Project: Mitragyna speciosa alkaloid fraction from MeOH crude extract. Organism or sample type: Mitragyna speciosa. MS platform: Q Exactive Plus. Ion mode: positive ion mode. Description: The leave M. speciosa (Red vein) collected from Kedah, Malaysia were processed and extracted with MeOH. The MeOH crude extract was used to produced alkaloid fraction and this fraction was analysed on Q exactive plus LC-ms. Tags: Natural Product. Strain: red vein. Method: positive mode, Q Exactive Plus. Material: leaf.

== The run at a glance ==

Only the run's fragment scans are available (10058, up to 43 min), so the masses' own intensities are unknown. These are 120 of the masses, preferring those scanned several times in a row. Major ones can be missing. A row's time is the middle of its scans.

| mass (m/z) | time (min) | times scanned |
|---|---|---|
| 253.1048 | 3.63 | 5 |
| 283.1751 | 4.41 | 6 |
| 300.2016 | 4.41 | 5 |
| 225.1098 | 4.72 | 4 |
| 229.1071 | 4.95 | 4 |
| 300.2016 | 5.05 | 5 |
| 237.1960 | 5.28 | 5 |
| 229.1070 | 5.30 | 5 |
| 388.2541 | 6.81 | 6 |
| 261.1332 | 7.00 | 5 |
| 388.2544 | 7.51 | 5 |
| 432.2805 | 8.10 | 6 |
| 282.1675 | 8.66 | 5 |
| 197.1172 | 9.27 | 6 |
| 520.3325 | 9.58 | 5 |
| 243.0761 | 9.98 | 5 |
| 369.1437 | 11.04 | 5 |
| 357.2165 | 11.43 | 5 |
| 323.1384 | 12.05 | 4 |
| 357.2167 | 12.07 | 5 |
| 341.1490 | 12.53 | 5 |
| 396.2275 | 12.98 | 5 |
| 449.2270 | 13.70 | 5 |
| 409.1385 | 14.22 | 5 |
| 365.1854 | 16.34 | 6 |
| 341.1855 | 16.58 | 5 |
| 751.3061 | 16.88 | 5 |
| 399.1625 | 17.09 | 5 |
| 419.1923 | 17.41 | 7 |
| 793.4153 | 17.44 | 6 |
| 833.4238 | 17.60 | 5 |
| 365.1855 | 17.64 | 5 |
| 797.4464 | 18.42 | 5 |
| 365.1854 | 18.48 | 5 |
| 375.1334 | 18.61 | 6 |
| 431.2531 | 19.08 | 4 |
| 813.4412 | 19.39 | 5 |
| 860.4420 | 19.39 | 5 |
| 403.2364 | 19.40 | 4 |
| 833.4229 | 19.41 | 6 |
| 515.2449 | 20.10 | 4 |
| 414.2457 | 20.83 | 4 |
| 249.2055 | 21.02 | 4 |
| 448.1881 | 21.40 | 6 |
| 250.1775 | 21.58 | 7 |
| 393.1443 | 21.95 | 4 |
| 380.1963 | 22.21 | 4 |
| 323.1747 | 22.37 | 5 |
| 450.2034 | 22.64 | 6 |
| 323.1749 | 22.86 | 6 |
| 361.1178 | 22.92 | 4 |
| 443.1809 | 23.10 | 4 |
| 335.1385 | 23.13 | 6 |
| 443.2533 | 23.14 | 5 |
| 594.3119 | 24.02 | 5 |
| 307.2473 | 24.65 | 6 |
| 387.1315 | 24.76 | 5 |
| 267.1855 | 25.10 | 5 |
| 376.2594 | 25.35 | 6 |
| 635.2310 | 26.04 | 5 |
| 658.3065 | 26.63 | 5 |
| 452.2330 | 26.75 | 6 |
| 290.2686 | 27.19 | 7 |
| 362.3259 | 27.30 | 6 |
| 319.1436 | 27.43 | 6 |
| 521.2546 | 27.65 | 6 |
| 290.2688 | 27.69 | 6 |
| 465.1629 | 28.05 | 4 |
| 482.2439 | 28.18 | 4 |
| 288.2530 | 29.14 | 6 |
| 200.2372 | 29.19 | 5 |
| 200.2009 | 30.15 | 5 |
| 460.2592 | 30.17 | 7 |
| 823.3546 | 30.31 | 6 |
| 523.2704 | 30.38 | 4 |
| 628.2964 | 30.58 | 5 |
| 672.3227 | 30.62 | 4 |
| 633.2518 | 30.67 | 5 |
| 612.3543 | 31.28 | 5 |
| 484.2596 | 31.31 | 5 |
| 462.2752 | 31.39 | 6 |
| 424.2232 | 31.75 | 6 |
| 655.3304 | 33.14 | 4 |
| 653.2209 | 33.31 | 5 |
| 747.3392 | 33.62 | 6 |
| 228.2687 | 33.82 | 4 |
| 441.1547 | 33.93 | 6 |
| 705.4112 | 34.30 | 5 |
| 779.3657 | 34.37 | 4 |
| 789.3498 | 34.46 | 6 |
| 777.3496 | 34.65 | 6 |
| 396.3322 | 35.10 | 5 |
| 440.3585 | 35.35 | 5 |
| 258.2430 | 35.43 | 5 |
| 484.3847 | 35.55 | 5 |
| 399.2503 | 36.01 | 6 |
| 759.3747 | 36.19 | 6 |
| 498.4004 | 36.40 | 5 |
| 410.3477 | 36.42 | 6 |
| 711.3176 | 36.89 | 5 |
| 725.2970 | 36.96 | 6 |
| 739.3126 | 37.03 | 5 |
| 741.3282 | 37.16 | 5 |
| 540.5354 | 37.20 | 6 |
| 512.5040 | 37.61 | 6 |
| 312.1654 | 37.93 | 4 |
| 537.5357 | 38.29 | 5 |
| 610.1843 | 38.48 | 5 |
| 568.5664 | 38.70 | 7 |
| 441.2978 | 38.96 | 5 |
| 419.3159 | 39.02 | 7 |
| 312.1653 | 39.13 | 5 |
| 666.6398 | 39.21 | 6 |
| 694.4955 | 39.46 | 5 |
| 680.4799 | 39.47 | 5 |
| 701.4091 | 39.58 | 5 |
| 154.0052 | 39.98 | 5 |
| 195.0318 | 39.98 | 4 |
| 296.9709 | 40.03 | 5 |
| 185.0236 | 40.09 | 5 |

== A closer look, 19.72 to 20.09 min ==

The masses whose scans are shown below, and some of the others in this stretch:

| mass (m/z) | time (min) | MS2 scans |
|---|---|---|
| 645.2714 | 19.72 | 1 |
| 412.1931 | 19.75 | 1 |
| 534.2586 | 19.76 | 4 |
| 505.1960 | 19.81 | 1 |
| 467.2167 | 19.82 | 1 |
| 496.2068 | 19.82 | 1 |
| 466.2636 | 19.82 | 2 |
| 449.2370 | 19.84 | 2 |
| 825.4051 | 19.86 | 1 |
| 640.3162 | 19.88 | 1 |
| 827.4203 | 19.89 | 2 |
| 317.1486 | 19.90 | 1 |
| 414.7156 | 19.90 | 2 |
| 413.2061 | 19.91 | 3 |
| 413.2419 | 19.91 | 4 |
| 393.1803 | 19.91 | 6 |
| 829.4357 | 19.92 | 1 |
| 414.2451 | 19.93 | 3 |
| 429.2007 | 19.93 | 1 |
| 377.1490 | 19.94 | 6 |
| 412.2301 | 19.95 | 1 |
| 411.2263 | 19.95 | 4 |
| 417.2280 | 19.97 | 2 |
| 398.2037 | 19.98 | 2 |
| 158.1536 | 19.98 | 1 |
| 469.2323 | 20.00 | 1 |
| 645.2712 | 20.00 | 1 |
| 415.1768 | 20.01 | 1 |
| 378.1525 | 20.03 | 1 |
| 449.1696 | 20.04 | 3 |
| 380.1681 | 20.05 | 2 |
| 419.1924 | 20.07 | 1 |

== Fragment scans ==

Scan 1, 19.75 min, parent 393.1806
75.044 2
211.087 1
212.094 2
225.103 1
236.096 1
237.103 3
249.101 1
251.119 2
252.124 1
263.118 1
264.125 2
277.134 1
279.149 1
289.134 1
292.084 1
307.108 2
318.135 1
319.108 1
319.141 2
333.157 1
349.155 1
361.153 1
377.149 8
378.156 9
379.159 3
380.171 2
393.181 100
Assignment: Composition C23H25N2O4+; not identified further. Confidence 0.91.
Peak formulas, by exact mass:
- m/z 393.181 C23H25N2O4+ (precursor)
- m/z 380.171 C22H24N2O4+•
- m/z 378.156 C22H22N2O4+•
- m/z 377.149 C22H21N2O4+
- m/z 361.153 C22H21N2O3+
- m/z 349.155 C21H21N2O3+
- m/z 319.108 C19H15N2O3+
- m/z 307.108 C18H15N2O3+
- m/z 289.134 C19H17N2O+
- m/z 279.149 C18H19N2O+
- m/z 277.134 C18H17N2O+
- m/z 264.125 C17H16N2O+•
- m/z 263.118 C17H15N2O+
- m/z 251.119 C16H15N2O+
- m/z 249.101 C16H13N2O+
- m/z 237.103 C15H13N2O+
- m/z 225.103 C14H13N2O+
- m/z 212.094 C13H12N2O+•
- m/z 211.087 C13H11N2O+
- m/z 75.044 C3H7O2+

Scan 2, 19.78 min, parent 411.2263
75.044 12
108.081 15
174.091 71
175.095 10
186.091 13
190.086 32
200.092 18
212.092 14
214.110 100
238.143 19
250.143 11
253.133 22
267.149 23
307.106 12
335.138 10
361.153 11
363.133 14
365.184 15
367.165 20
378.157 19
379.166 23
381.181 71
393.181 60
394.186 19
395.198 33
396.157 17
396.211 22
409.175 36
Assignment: Losses from the precursor: C2H6O to 365.184. Small ions: 108.081 C7H10N+, 75.044 C3H7O2+. No formula scored well. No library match.

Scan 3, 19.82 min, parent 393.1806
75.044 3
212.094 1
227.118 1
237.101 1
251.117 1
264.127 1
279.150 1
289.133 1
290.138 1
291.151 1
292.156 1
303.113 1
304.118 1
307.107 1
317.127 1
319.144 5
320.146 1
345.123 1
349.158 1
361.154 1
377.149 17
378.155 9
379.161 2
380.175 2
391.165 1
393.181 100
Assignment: Composition C23H25N2O4+; not identified further. Confidence 0.91.
Peak formulas, by exact mass:
- m/z 393.181 C23H25N2O4+ (precursor)
- m/z 380.175 C22H24N2O4+•
- m/z 377.149 C22H21N2O4+
- m/z 361.154 C22H21N2O3+
- m/z 345.123 C21H17N2O3+
- m/z 319.144 C20H19N2O2+
- m/z 317.127 C20H17N2O2+
- m/z 307.107 C18H15N2O3+
- m/z 303.113 C19H15N2O2+
- m/z 291.151 C19H19N2O+
- m/z 289.133 C19H17N2O+
- m/z 279.150 C18H19N2O+
- m/z 237.101 C15H13N2O+
- m/z 75.044 C3H7O2+

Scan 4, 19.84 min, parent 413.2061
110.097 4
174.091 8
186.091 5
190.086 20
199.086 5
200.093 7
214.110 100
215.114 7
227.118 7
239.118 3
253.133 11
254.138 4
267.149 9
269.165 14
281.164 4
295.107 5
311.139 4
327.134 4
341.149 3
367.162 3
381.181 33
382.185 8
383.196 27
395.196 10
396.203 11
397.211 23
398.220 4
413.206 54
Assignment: Ion C23H29N2O5+, likely [M+H]+ of C23H28N2O5; structure open. Confidence 0.96.
Peak formulas, by exact mass:
- m/z 413.206 C23H29N2O5+ (precursor)
- m/z 396.203 C23H28N2O4+•
- m/z 395.196 C23H27N2O4+
- m/z 383.196 C22H27N2O4+
- m/z 381.181 C22H25N2O4+
- m/z 327.134 C18H19N2O4+
- m/z 295.107 C17H15N2O3+
- m/z 281.164 C18H21N2O+
- m/z 269.165 C17H21N2O+
- m/z 267.149 C17H19N2O+
- m/z 253.133 C16H17N2O+
- m/z 227.118 C14H15N2O+
- m/z 214.110 C13H14N2O+•
- m/z 199.086 C12H11N2O+
- m/z 190.086 C11H12NO2+
- m/z 186.091 C12H12NO+
- m/z 174.091 C11H12NO+
- m/z 110.097 C7H12N+

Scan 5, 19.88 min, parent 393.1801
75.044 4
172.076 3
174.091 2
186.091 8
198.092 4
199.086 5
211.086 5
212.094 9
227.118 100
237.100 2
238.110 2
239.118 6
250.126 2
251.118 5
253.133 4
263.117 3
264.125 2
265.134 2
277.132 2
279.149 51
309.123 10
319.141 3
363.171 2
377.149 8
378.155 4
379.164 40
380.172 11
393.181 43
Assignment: Composition C23H25N2O4+; not identified further. Confidence 0.99.
Peak formulas, by exact mass:
- m/z 393.181 C23H25N2O4+ (precursor)
- m/z 380.172 C22H24N2O4+•
- m/z 379.164 C22H23N2O4+
- m/z 377.149 C22H21N2O4+
- m/z 309.123 C18H17N2O3+
- m/z 279.149 C18H19N2O+
- m/z 251.118 C16H15N2O+
- m/z 239.118 C15H15N2O+
- m/z 227.118 C14H15N2O+
- m/z 211.086 C13H11N2O+
- m/z 199.086 C12H11N2O+
- m/z 186.091 C12H12NO+

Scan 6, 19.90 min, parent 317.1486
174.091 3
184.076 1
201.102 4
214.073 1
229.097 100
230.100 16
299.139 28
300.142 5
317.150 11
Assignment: Ion formula probably C17H21N2O4+. Confidence 0.84.
Peak formulas, by exact mass:
- m/z 317.150 C17H21N2O4+ (precursor)
- m/z 299.139 C17H19N2O3+
- m/z 229.097 C13H13N2O2+
- m/z 201.102 C12H13N2O+

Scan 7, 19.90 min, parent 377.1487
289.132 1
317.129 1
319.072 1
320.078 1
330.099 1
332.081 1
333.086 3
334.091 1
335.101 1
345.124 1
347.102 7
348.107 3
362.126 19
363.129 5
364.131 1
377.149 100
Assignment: Tentative formulas, best first: C22H21N2O4+, score 0.30. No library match.

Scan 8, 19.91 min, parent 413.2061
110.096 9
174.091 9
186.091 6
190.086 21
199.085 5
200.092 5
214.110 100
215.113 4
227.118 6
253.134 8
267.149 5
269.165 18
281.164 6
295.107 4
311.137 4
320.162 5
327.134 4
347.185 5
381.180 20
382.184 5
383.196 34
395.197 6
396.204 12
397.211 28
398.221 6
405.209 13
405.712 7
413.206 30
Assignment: Ion C23H29N2O5+, likely [M+H]+ of C23H28N2O5; structure open. Confidence 0.87.
Peak formulas, by exact mass:
- m/z 413.206 C23H29N2O5+ (precursor)
- m/z 396.204 C23H28N2O4+•
- m/z 395.197 C23H27N2O4+
- m/z 383.196 C22H27N2O4+
- m/z 381.180 C22H25N2O4+
- m/z 347.185 C20H27O5+
- m/z 281.164 C18H21N2O+
- m/z 269.165 C17H21N2O+
- m/z 267.149 C17H19N2O+
- m/z 253.134 C16H17N2O+
- m/z 227.118 C14H15N2O+
- m/z 214.110 C13H14N2O+•
- m/z 200.092 C9H14NO4+
- m/z 190.086 C11H12NO2+
- m/z 186.091 C12H12NO+
- m/z 174.091 C11H12NO+
- m/z 110.096 C7H12N+

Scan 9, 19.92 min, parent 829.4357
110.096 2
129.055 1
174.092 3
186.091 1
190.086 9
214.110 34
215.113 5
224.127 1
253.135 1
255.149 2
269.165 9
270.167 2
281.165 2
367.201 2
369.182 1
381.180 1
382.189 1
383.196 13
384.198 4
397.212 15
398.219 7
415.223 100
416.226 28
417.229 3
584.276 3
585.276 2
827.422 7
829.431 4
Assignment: Ion formula probably C46H61N4O10+. This ion alone may not settle the call. Confidence 0.60.
Peak formulas, by exact mass:
- m/z 829.431 C46H61N4O10+ (precursor)
- m/z 415.223 C23H31N2O5+
- m/z 398.219 C20H32NO7+
- m/z 397.212 C23H29N2O4+
- m/z 383.196 C22H27N2O4+
- m/z 269.165 C17H21N2O+
- m/z 214.110 C13H14N2O+•
- m/z 190.086 C11H12NO2+

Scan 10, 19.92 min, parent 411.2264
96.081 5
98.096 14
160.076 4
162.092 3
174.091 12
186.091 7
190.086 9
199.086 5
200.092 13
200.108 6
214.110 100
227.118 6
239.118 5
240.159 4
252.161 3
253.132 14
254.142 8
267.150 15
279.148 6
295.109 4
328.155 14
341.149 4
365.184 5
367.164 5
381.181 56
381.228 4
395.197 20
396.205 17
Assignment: Small ions: 98.096 C6H12N+. Tentative formulas, best first: C24H31N2O4+, score 0.13. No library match.

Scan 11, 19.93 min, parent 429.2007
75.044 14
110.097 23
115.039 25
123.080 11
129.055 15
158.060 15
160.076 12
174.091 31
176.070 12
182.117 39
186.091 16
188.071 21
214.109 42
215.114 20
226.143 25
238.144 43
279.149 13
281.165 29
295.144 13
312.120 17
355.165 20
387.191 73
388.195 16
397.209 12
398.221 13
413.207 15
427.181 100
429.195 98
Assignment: Losses from the precursor: C2H2O to 387.191. Small ions: 115.039 C5H7O3+, 110.097 C7H12N+, 75.044 C3H7O2+. No formula scored well. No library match.

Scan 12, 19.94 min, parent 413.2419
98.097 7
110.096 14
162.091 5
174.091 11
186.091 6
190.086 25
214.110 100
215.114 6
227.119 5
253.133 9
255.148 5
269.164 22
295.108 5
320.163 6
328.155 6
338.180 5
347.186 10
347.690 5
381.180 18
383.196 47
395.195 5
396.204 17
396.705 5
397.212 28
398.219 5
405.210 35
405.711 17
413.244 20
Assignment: Small ions: 110.096 C7H12N+, 98.097 C6H12N+. No formula scored well. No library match.

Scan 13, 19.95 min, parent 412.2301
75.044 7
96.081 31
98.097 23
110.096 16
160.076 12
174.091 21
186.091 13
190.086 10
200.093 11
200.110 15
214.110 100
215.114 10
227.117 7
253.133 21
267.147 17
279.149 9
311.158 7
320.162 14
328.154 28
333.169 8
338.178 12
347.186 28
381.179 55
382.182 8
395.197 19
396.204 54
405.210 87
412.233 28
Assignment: Small ions: 110.096 C7H12N+, 98.097 C6H12N+, 96.081 C6H10N+, 75.044 C3H7O2+. No formula scored well. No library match.

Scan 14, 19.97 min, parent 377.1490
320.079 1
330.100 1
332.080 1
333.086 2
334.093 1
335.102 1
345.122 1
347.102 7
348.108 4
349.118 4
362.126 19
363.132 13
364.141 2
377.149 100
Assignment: Ion formula probably C22H21N2O4+. May be an in-source fragment. Confidence 0.72.
Peak formulas, by exact mass:
- m/z 377.149 C22H21N2O4+ (precursor)
- m/z 364.141 C21H20N2O4+•
- m/z 363.132 C21H19N2O4+
- m/z 362.126 C21H18N2O4+•
- m/z 349.118 C20H17N2O4+
- m/z 347.102 C20H15N2O4+
- m/z 345.122 C21H17N2O3+
- m/z 335.102 C19H15N2O4+
- m/z 333.086 C19H13N2O4+

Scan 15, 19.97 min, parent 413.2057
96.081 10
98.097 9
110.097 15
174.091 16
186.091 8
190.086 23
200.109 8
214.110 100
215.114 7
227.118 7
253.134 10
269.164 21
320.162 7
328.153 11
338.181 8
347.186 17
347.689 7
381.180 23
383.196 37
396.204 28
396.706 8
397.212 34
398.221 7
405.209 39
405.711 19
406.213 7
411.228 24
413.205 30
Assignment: Ion formula probably C23H29N2O5+. Confidence 0.57.
Peak formulas, by exact mass:
- m/z 413.205 C23H29N2O5+ (precursor)
- m/z 396.204 C23H28N2O4+•
- m/z 383.196 C22H27N2O4+
- m/z 381.180 C22H25N2O4+
- m/z 347.186 C20H27O5+
- m/z 328.153 C19H22NO4+
- m/z 269.164 C17H21N2O+
- m/z 253.134 C16H17N2O+
- m/z 227.118 C14H15N2O+
- m/z 214.110 C13H14N2O+•
- m/z 190.086 C11H12NO2+
- m/z 186.091 C12H12NO+
- m/z 174.091 C11H12NO+
- m/z 110.097 C7H12N+
- m/z 98.097 C6H12N+
- m/z 96.081 C6H10N+

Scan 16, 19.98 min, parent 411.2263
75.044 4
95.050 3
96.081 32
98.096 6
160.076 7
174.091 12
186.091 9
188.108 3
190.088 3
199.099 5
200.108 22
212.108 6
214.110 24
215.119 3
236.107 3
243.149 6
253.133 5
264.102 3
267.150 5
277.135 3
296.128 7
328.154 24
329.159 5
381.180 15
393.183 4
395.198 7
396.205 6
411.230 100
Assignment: Small ions: 98.096 C6H12N+, 96.081 C6H10N+, 95.050 C6H7O+, 75.044 C3H7O2+. Tentative formulas, best first: C24H31N2O4+, score 0.10. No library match.

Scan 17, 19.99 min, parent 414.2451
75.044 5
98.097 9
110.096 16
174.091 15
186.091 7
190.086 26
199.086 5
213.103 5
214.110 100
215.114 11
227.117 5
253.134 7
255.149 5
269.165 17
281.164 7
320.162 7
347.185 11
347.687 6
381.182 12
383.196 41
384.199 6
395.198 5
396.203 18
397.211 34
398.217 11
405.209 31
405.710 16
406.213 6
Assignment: Small ions: 110.096 C7H12N+, 98.097 C6H12N+. No formula scored well. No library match.

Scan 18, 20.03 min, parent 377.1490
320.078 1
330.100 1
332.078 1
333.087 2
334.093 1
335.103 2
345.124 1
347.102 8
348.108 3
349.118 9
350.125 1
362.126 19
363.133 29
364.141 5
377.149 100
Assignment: Ion formula probably C22H21N2O4+. May be an in-source fragment. Confidence 0.72.
Peak formulas, by exact mass:
- m/z 377.149 C22H21N2O4+ (precursor)
- m/z 364.141 C21H20N2O4+•
- m/z 363.133 C21H19N2O4+
- m/z 362.126 C21H18N2O4+•
- m/z 349.118 C20H17N2O4+
- m/z 347.102 C20H15N2O4+
- m/z 335.103 C19H15N2O4+
- m/z 333.087 C19H13N2O4+

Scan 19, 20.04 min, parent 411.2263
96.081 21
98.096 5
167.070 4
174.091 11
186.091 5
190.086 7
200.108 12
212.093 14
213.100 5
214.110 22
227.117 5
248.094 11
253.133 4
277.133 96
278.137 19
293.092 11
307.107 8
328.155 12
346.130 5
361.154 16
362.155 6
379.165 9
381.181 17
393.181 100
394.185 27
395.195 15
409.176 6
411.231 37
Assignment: Small ions: 98.096 C6H12N+, 96.081 C6H10N+. No formula scored well. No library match.

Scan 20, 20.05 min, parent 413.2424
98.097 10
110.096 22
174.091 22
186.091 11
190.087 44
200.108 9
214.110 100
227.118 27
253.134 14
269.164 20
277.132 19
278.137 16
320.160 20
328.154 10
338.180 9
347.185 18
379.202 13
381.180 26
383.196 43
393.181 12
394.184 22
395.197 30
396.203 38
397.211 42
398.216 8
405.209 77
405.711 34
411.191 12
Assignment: Small ions: 110.096 C7H12N+, 98.097 C6H12N+. No formula scored well. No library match.

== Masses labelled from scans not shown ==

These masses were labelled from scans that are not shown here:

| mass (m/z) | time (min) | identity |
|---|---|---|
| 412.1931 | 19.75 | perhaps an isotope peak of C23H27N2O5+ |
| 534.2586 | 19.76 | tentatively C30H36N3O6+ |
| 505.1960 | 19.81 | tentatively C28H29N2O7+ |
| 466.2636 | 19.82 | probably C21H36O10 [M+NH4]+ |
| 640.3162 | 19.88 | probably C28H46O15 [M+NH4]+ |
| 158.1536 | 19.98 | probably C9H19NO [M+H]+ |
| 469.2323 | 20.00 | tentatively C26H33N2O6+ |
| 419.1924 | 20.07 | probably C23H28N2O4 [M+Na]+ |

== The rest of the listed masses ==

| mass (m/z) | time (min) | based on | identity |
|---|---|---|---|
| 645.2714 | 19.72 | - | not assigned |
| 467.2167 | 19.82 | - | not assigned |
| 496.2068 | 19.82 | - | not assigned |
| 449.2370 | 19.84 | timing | probably [M+H]+ of the molecule that gives 466.2636 (C21H36O10) |
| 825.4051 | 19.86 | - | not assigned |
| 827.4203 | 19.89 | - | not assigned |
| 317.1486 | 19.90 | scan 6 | tentatively C17H21N2O4+ |
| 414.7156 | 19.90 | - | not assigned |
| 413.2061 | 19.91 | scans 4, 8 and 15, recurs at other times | probably C23H28N2O5 [M+H]+ (perhaps background, or a peak's tail) |
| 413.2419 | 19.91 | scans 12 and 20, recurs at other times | not assigned (perhaps background, or a peak's tail) |
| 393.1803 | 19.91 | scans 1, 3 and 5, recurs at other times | C23H25N2O4+ (perhaps background, or a peak's tail) |
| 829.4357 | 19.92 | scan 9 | tentatively C46H61N4O10+ |
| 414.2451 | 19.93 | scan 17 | not assigned |
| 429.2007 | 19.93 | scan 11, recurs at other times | not assigned (perhaps background, or a peak's tail) |
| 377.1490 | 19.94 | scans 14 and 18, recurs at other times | tentatively C22H21N2O4+ (perhaps background, or a peak's tail) |
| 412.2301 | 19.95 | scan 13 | not assigned |
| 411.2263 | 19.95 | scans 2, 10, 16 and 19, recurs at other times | not assigned (perhaps background, or a peak's tail) |
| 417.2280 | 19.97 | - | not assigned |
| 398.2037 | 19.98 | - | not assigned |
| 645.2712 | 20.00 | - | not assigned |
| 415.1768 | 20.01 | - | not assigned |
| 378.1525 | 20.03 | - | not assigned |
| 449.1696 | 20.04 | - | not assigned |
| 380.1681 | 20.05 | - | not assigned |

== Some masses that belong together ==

- At 19.82 min, 2 masses probably come from one molecule, C21H36O10: 466.2636 [M+NH4]+ and 449.2370 [M+H]+.